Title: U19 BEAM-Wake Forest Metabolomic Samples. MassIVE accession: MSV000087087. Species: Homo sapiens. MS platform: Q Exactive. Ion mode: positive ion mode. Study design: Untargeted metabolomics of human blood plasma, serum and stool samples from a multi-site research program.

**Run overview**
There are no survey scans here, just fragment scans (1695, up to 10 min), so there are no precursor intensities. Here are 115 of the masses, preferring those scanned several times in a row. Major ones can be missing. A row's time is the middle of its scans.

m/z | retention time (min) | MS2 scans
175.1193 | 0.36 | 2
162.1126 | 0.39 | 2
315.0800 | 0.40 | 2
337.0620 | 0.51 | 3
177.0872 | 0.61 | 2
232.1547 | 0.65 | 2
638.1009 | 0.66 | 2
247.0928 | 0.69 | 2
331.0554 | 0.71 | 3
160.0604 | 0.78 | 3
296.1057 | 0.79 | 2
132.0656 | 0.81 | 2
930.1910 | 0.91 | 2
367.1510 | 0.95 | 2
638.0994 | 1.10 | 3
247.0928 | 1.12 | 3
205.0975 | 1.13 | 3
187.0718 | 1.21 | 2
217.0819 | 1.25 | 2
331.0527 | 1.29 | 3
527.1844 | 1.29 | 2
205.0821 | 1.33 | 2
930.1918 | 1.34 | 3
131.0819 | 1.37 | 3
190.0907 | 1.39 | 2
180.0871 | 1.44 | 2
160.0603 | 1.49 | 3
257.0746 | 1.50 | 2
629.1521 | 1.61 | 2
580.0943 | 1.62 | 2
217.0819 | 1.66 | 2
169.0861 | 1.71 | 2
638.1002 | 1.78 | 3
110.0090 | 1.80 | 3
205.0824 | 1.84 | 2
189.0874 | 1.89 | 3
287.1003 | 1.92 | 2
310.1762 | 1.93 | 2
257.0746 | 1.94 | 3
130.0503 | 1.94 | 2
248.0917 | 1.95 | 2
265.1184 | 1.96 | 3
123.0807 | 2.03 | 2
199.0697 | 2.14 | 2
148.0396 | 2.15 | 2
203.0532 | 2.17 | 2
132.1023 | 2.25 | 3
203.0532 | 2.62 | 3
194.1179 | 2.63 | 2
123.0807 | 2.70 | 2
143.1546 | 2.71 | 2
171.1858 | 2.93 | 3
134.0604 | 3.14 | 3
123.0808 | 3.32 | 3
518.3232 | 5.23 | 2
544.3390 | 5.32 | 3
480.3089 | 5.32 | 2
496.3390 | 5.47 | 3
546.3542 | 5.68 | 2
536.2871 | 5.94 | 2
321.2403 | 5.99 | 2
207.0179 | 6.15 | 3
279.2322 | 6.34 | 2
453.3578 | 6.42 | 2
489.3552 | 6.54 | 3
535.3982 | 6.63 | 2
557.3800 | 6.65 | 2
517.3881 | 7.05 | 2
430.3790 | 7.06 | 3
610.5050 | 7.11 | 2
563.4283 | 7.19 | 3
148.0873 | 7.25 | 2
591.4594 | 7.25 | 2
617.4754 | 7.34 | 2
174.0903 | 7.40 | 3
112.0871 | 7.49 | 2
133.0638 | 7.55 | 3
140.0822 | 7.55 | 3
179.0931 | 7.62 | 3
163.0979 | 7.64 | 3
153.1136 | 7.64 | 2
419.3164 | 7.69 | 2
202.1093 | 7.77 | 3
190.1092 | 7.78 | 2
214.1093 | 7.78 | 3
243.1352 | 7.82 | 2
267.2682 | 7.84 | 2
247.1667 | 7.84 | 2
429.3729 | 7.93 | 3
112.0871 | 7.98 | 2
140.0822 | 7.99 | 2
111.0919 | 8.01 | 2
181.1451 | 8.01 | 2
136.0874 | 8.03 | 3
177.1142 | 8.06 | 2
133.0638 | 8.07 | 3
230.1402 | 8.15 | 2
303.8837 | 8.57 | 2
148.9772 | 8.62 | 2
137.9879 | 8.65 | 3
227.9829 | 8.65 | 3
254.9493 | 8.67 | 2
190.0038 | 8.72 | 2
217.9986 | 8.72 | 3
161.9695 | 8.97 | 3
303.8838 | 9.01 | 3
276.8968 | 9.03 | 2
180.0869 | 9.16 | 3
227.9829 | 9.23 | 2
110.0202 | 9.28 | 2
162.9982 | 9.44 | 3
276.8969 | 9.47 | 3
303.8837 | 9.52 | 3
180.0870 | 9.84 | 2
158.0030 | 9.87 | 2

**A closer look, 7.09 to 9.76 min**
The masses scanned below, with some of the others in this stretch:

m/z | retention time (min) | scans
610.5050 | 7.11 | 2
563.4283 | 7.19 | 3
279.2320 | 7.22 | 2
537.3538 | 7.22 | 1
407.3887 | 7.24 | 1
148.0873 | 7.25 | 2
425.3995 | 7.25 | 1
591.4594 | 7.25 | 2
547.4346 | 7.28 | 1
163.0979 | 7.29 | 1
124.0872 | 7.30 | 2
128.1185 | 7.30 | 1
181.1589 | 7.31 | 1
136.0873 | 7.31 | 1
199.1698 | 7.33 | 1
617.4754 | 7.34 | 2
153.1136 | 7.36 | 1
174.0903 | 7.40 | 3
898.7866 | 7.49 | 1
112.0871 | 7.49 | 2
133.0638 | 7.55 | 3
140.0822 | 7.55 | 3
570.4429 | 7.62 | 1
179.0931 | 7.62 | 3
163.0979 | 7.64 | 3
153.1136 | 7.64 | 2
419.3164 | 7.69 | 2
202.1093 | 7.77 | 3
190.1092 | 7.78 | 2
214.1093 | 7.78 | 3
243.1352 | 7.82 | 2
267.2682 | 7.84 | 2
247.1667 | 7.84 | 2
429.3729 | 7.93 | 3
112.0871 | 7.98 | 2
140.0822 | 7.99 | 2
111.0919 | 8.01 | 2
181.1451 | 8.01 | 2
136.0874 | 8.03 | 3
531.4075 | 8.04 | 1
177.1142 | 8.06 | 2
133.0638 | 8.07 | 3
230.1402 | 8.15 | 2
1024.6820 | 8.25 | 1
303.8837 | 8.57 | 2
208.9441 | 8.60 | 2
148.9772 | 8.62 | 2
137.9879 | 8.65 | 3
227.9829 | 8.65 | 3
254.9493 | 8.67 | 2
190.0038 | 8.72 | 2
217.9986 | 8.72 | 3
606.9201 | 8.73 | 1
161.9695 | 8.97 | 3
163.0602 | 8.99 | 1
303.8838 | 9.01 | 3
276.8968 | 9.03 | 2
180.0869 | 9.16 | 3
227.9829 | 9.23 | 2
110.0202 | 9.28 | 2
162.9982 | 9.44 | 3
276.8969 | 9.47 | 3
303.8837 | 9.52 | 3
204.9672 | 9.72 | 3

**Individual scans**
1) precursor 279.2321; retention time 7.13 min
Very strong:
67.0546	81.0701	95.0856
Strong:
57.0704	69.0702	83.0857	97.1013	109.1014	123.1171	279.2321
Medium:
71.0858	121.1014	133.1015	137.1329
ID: Ion formula C18H31O2+; adduct and structure open. Class: Fatty Acyls.
Peaks:
  57.0704 = C4H9+
  67.0546 = C5H7+
  69.0702 = C5H9+
  71.0858 = C5H11+
  81.0701 = C6H9+
  83.0857 = C6H11+
  95.0856 = C7H11+
  97.1013 = C7H13+
  109.1014 = C8H13+
  121.1014 = C9H13+
  123.1171 = C9H15+
  133.1015 = C10H13+
  137.1329 = C10H17+
  279.2321 = C18H31O2+ (precursor)

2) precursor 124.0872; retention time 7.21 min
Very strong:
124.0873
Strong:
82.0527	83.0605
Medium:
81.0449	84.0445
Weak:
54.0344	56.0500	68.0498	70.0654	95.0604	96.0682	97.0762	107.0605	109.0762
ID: Ion formula C6H10N3+; adduct and structure open.
Peaks:
  54.0344 = C3H4N+ (C3H6N2 lost)
  56.0500 = C3H6N+ (C3H4N2 lost)
  68.0498 = C4H6N+ (C2H4N2 lost)
  81.0449 = C4H5N2+ (C2H5N lost)
  83.0605 = C4H7N2+ (C2H3N lost)
  95.0604 = C5H7N2+ (CH3N lost)
  97.0762 = C5H9N2+ (HCN lost)
  107.0605 = C6H7N2+ (NH3 lost)
  124.0873 = C6H10N3+ (precursor)

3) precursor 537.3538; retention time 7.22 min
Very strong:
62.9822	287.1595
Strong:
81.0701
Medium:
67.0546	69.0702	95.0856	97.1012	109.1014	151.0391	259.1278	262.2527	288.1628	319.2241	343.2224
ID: Low-mass fragments fit 109.1014 C8H13+, 97.1012 C7H13+, 95.0856 C7H11+, 81.0701 C6H9+, 69.0702 C5H9+, 67.0546 C5H7+. Formula: undetermined. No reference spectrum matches.

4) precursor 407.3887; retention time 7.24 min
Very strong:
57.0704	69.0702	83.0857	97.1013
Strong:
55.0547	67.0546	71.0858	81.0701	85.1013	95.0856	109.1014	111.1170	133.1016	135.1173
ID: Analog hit: FA 22:1 | [M+H]+ | delta +68.0626 | +C5H8. So [M+H]+ of C27H50O2. Treat the relationship as a lead only.
Peaks:
  55.0547 = C4H7+
  57.0704 = C4H9+
  67.0546 = C5H7+
  69.0702 = C5H9+
  71.0858 = C5H11+
  81.0701 = C6H9+
  83.0857 = C6H11+
  85.1013 = C6H13+
  95.0856 = C7H11+
  97.1013 = C7H13+
  109.1014 = C8H13+
  111.1170 = C8H15+
  135.1173 = C10H15+

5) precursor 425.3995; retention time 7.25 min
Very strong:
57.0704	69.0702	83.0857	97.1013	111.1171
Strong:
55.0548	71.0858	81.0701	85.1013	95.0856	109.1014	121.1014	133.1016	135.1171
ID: Ion C27H53O3+, likely [M+H]+ of C27H52O3; structure open.
Peaks:
  55.0548 = C4H7+
  57.0704 = C4H9+
  69.0702 = C5H9+
  71.0858 = C5H11+
  81.0701 = C6H9+
  83.0857 = C6H11+
  85.1013 = C6H13+
  95.0856 = C7H11+
  97.1013 = C7H13+
  109.1014 = C8H13+
  111.1171 = C8H15+
  121.1014 = C9H13+
  133.1016 = C10H13+
  135.1171 = C10H15+

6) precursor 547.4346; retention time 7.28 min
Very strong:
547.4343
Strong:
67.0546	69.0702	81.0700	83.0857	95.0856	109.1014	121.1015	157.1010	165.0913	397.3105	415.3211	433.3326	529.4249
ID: Mass differences fit H2O to 529.4249. Tentative formulas, best first: C34H59O5+ 0.76. Assuming C34H59O5+: fragments: 529.4249 C34H57O4+, 433.3326 C27H45O4+, 415.3211 C27H43O3+, 165.0913 C10H13O2+, 157.1010 C12H13+, 121.1015 C9H13+, 109.1014 C8H13+, 95.0856 C7H11+, 83.0857 C6H11+, 81.0700 C6H9+, 69.0702 C5H9+, 67.0546 C5H7+. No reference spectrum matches.

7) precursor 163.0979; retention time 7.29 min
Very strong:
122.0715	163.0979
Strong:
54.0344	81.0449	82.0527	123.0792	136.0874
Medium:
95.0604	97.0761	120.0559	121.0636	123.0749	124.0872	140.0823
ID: Ion formula C8H11N4+; adduct and structure open.
Peaks:
  54.0344 = C3H4N+
  81.0449 = C4H5N2+ (C4H6N2 lost)
  95.0604 = C5H7N2+ (C3H4N2 lost)
  97.0761 = C5H9N2+ (C3H2N2 lost)
  120.0559 = C6H6N3+ (C2H5N lost)
  121.0636 = C6H7N3+•
  122.0715 = C6H8N3+ (C2H3N lost)
  123.0792 = C6H9N3+•
  124.0872 = C6H10N3+ (C2HN lost)
  136.0874 = C7H10N3+ (HCN lost)
  163.0979 = C8H11N4+ (precursor)

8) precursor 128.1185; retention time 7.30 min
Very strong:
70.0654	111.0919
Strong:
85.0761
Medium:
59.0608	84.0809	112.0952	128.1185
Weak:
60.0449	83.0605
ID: Ion formula C6H14N3+; adduct and structure open.
Ranked candidates for C6H13N3 [M+H]+:
  10% 2-(2-methyl-4,5-dihydroimidazol-1-yl)ethanamine, CC1=NCCN1CCN
  90% none of these
Peaks:
  59.0608 = C2H7N2+ (C4H7N lost)
  70.0654 = C4H8N+ (C2H6N2 lost)
  84.0809 = C5H10N+ (CH4N2 lost)
  85.0761 = C4H9N2+ (C2H5N lost)
  111.0919 = C6H11N2+ (NH3 lost)
  128.1185 = C6H14N3+ (precursor)

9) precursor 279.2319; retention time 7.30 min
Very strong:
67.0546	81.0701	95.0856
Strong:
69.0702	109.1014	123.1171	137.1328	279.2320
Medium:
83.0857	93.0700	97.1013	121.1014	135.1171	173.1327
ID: Ion formula C18H31O2+; adduct and structure open. Class: Fatty Acyls.
Peaks:
  67.0546 = C5H7+
  69.0702 = C5H9+
  81.0701 = C6H9+
  83.0857 = C6H11+
  93.0700 = C7H9+
  95.0856 = C7H11+
  97.1013 = C7H13+
  109.1014 = C8H13+
  121.1014 = C9H13+
  123.1171 = C9H15+
  135.1171 = C10H15+
  137.1328 = C10H17+
  279.2320 = C18H31O2+ (precursor)

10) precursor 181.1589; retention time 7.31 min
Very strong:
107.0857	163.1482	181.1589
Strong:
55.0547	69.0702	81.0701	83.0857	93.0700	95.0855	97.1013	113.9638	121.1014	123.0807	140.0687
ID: Level 4: C12H21O+.
Peaks:
  55.0547 = C4H7+
  69.0702 = C5H9+
  81.0701 = C6H9+
  83.0857 = C6H11+ (C6H10O lost)
  93.0700 = C7H9+ (C5H12O lost)
  95.0855 = C7H11+ (C5H10O lost)
  97.1013 = C7H13+ (C5H8O lost)
  107.0857 = C8H11+ (C4H10O lost)
  121.1014 = C9H13+ (C3H8O lost)
  123.0807 = C8H11O+ (C4H10 lost)
  163.1482 = C12H19+ (H2O lost)
  181.1589 = C12H21O+ (precursor)

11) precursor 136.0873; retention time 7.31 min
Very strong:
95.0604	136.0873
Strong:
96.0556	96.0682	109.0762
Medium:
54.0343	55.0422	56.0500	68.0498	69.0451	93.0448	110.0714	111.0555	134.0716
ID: Ion formula C7H10N3+; adduct and structure open.
Peaks:
  54.0343 = C3H4N+ (C4H6N2 lost)
  56.0500 = C3H6N+ (C4H4N2 lost)
  68.0498 = C4H6N+ (C3H4N2 lost)
  69.0451 = C3H5N2+ (C4H5N lost)
  93.0448 = C5H5N2+ (C2H5N lost)
  95.0604 = C5H7N2+ (C2H3N lost)
  96.0556 = C4H6N3+ (C3H4 lost)
  109.0762 = C6H9N2+ (HCN lost)
  110.0714 = C5H8N3+ (C2H2 lost)
  136.0873 = C7H10N3+ (precursor)

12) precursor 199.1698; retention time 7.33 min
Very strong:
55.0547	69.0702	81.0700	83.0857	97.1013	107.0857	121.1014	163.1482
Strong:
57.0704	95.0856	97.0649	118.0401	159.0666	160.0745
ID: [M+H]+ of C12H22O2; probably 5-Dodecanolide, CCCCCCCC1CCCC(=O)O1 or a near isomer.
Ranked candidates:
  37% 5-Dodecanolide, CCCCCCCC1CCCC(=O)O1 as [M+H]+
  13% gamma-Dodecalactone, CCCCCCCCC1CCC(=O)O1 as [M+H]+
  8% 7-Hexyloxepan-2-one, CCCCCCC1CCCCC(=O)O1 as [M+H]+
  3% hydroxydodecanoate, CC(O)CCCCCCCCCC(=O)O as [M+H-H2O]+
  39% none of these
Peaks:
  55.0547 = C4H7+
  57.0704 = C4H9+
  69.0702 = C5H9+
  81.0700 = C6H9+
  83.0857 = C6H11+
  95.0856 = C7H11+
  97.0649 = C6H9O+
  97.1013 = C7H13+
  107.0857 = C8H11+
  121.1014 = C9H13+
  163.1482 = C12H19+ (2 H2O lost)

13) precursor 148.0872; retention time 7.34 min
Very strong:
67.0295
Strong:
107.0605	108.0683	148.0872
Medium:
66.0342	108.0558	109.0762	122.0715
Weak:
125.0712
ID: Ion formula C8H10N3+; adduct and structure open.
Ranked candidates for C8H9N3 [M+H]+:
  19% 5,7-dimethylimidazo[1,2-a]pyrimidine, Cc1cc(C)n2ccnc2n1
  81% none of these
Peaks:
  66.0342 = C4H4N+ (C4H6N2 lost)
  67.0295 = C3H3N2+ (C5H7N lost)
  107.0605 = C6H7N2+ (C2H3N lost)
  108.0558 = C5H6N3+ (C3H4 lost)
  108.0683 = C6H8N2+•
  109.0762 = C6H9N2+ (C2HN lost)
  122.0715 = C6H8N3+ (C2H2 lost)
  148.0872 = C8H10N3+ (precursor)

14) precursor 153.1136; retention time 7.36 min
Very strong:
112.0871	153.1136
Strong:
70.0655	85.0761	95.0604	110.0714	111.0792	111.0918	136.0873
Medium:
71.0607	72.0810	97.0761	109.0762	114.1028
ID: Ion formula C7H13N4+; adduct and structure open.
Peaks:
  70.0655 = C4H8N+ (C3H5N3 lost)
  71.0607 = C3H7N2+ (C4H6N2 lost)
  72.0810 = C4H10N+ (C3H3N3 lost)
  85.0761 = C4H9N2+ (C3H4N2 lost)
  95.0604 = C5H7N2+ (C2H6N2 lost)
  97.0761 = C5H9N2+ (C2H4N2 lost)
  109.0762 = C6H9N2+ (CH4N2 lost)
  110.0714 = C5H8N3+ (C2H5N lost)
  111.0918 = C6H11N2+ (CH2N2 lost)
  112.0871 = C5H10N3+ (C2H3N lost)
  114.1028 = C5H12N3+ (C2HN lost)
  136.0873 = C7H10N3+ (NH3 lost)
  153.1136 = C7H13N4+ (precursor)

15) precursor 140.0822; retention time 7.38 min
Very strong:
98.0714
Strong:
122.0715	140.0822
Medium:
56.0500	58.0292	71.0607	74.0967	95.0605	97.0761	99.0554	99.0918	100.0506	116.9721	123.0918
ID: Ion C6H10N3O+, likely [M+H]+ of C6H9N3O; structure open. Class: Organonitrogen compounds.
Peaks:
  56.0500 = C3H6N+ (C3H4N2O lost)
  58.0292 = C2H4NO+ (C4H6N2 lost)
  71.0607 = C3H7N2+ (C3H3NO lost)
  95.0605 = C5H7N2+ (CH3NO lost)
  97.0761 = C5H9N2+ (HNCO lost)
  98.0714 = C4H8N3+ (C2H2O lost)
  99.0554 = C4H7N2O+ (C2H3N lost)
  100.0506 = C3H6N3O+ (C3H4 lost)
  122.0715 = C6H8N3+ (H2O lost)
  140.0822 = C6H10N3O+ (precursor)

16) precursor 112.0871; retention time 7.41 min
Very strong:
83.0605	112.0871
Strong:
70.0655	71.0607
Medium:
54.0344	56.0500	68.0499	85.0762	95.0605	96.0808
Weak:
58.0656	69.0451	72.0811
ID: Ion formula C5H10N3+; adduct and structure open.
Peaks:
  54.0344 = C3H4N+ (C2H6N2 lost)
  56.0500 = C3H6N+ (C2H4N2 lost)
  58.0656 = C3H8N+ (C2H2N2 lost)
  68.0499 = C4H6N+ (CH4N2 lost)
  70.0655 = C4H8N+ (CH2N2 lost)
  71.0607 = C3H7N2+ (C2H3N lost)
  83.0605 = C4H7N2+ (CH3N lost)
  85.0762 = C4H9N2+ (HCN lost)
  95.0605 = C5H7N2+ (NH3 lost)
  112.0871 = C5H10N3+ (precursor)

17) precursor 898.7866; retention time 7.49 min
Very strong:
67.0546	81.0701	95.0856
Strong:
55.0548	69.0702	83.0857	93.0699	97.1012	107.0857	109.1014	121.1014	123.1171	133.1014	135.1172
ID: Ion C57H104NO6+, likely [M+NH4]+ of C57H100O6; structure open.
Peaks:
  55.0548 = C4H7+
  67.0546 = C5H7+
  69.0702 = C5H9+
  81.0701 = C6H9+
  83.0857 = C6H11+
  93.0699 = C7H9+
  95.0856 = C7H11+
  97.1012 = C7H13+
  107.0857 = C8H11+
  109.1014 = C8H13+
  121.1014 = C9H13+
  123.1171 = C9H15+
  133.1014 = C10H13+
  135.1172 = C10H15+

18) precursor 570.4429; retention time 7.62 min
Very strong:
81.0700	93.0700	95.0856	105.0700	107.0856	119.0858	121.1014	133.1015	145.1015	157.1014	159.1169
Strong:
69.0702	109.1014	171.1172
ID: Low-mass fragments fit 171.1172 C13H15+, 159.1169 C12H15+, 157.1014 C12H13+, 145.1015 C11H13+, 133.1015 C10H13+, 121.1014 C9H13+, 119.0858 C9H11+, 109.1014 C8H13+, 107.0856 C8H11+, 105.0700 C8H9+, 95.0856 C7H11+, 93.0700 C7H9+, 81.0700 C6H9+, 69.0702 C5H9+. Tentative formulas, best first: C38H56N3O+ 0.18. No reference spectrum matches.

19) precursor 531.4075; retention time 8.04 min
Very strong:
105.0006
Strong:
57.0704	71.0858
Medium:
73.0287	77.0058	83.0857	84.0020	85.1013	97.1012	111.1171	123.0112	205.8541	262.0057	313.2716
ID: [M+H]+ of C30H58O5S; probably CCCCCCCCCCCCOC(=O)CCSCCC(=O)OCCCCCCC(O)CCCCC or a near isomer.
Peaks:
  57.0704 = C4H9+
  71.0858 = C5H11+
  73.0287 = C3H5O2+
  77.0058 = C2H5OS+
  83.0857 = C6H11+
  85.1013 = C6H13+
  97.1012 = C7H13+
  105.0006 = C3H5O2S+
  111.1171 = C8H15+
  123.0112 = C3H7O3S+

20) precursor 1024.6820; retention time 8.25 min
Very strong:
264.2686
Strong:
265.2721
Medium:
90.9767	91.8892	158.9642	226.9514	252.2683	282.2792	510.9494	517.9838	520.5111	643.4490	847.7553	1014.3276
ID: Ion C52H98NO18+, likely [M+H]+ of C52H97NO18; structure open. A better scan would help confirm this.
Ranked candidates for C52H97NO18 [M+H]+:
  24% CCCCCCCCCCCCCC=CC(O)C(COC1OC(CO)C(OC2OC(CO)C(OC3OC(CO)C(O)C(O)C3O)C(O)C2O)C(O)C1O)NC(=O)CCCCCCCCCCCCCCC
  16% iGb3Cer d18:1/16:0, CCCCCCCCCCCCCC=CC(O)C(COC1OC(CO)C(OC2OC(CO)C(O)C(OC3OC(CO)C(O)C(O)C3O)C2O)C(O)C1O)NC(=O)CCCCCCCCCCCCCCC
  60% none of these
Peaks:
  252.2683 = C17H34N+
  264.2686 = C18H34N+
  282.2792 = C18H36NO+

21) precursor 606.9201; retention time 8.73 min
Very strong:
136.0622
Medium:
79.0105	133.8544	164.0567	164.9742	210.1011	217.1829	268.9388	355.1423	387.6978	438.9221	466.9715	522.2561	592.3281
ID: Low-mass fragments fit 164.0567 C6H6N5O+, 136.0622 C5H6N5+. Possible markers: 136.0622 (protonated adenine). Formula: undetermined. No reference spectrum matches.

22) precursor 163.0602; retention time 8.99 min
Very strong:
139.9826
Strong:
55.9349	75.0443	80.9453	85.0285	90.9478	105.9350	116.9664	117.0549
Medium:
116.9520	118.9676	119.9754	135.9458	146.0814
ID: Ion formula C6H11O5+; adduct and structure open. Some main peaks are unassigned, so the spectrum may be mixed.

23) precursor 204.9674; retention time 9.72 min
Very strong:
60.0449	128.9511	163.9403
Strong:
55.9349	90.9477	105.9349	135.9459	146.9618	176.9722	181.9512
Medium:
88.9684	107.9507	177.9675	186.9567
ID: Likely inorganic or metal-containing ion.

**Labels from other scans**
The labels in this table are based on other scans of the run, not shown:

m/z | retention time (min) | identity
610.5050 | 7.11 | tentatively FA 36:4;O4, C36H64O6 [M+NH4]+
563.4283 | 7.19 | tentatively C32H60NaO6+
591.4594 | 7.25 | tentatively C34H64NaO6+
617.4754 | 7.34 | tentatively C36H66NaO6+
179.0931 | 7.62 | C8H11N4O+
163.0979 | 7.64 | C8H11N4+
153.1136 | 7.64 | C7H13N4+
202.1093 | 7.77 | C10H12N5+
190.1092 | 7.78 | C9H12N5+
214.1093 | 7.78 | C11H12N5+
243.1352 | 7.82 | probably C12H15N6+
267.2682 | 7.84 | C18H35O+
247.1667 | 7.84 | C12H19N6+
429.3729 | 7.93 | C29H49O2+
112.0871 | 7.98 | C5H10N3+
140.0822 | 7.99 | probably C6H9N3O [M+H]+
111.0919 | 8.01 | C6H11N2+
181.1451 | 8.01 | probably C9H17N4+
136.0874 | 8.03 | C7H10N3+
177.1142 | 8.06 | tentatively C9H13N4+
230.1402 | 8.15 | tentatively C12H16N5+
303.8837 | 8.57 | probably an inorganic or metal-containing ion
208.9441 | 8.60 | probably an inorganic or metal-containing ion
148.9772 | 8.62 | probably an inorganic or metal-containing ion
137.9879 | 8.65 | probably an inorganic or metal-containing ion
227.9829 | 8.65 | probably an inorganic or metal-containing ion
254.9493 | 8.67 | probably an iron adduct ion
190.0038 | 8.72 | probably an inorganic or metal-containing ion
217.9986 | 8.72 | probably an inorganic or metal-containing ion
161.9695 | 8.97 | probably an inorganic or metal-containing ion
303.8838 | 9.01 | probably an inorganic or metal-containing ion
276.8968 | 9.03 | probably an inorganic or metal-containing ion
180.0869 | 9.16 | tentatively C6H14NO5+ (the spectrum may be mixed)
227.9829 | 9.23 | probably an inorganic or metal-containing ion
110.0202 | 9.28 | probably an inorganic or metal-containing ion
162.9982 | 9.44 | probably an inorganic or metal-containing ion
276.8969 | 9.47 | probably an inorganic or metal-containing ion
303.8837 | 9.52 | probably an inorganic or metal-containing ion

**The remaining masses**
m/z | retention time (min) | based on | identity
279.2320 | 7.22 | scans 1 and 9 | C18H31O2+
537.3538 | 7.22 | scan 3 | unlabelled
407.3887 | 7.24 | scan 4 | probably C27H50O2 [M+H]+
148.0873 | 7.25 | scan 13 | C8H10N3+
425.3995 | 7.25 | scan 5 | probably C27H52O3 [M+H]+
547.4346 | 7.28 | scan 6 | unlabelled
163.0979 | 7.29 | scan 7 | C8H11N4+
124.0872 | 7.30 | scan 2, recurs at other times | C6H10N3+ (perhaps background, or a peak's tail)
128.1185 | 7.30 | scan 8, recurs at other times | C6H14N3+ (perhaps background, or a peak's tail)
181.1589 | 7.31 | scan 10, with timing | probably [M+H-H2O]+ of the molecule that gives 199.1698 (likely 5-Dodecanolide or an isomer)
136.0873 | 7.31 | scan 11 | C7H10N3+
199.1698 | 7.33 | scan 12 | likely 5-Dodecanolide or an isomer, C12H22O2 [M+H]+
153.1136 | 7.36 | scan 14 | C7H13N4+
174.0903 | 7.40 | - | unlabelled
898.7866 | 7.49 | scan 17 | probably C57H100O6 [M+NH4]+
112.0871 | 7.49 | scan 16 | C5H10N3+
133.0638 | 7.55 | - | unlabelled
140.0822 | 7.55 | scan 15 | probably C6H9N3O [M+H]+
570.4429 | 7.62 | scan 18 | unlabelled
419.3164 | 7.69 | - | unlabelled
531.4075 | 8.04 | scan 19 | likely CCCCCCCCCCCCOC(=O)CCSCCC(=O)OCCCCCCC(O)CCCCC or an isomer, C30H58O5S [M+H]+, usually a lab contaminant
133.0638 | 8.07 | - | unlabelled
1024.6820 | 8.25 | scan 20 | probably C52H97NO18 [M+H]+
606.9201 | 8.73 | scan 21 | unlabelled
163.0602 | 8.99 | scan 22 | probably C6H11O5+ (the spectrum may be mixed)
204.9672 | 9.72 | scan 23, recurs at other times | probably an inorganic or metal-containing ion (perhaps background, or a peak's tail)

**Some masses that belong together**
- At 7.33 min, 2 masses probably come from one molecule, likely 5-Dodecanolide or an isomer (C12H22O2): 199.1698 [M+H]+ and 181.1589 [M+H-H2O]+.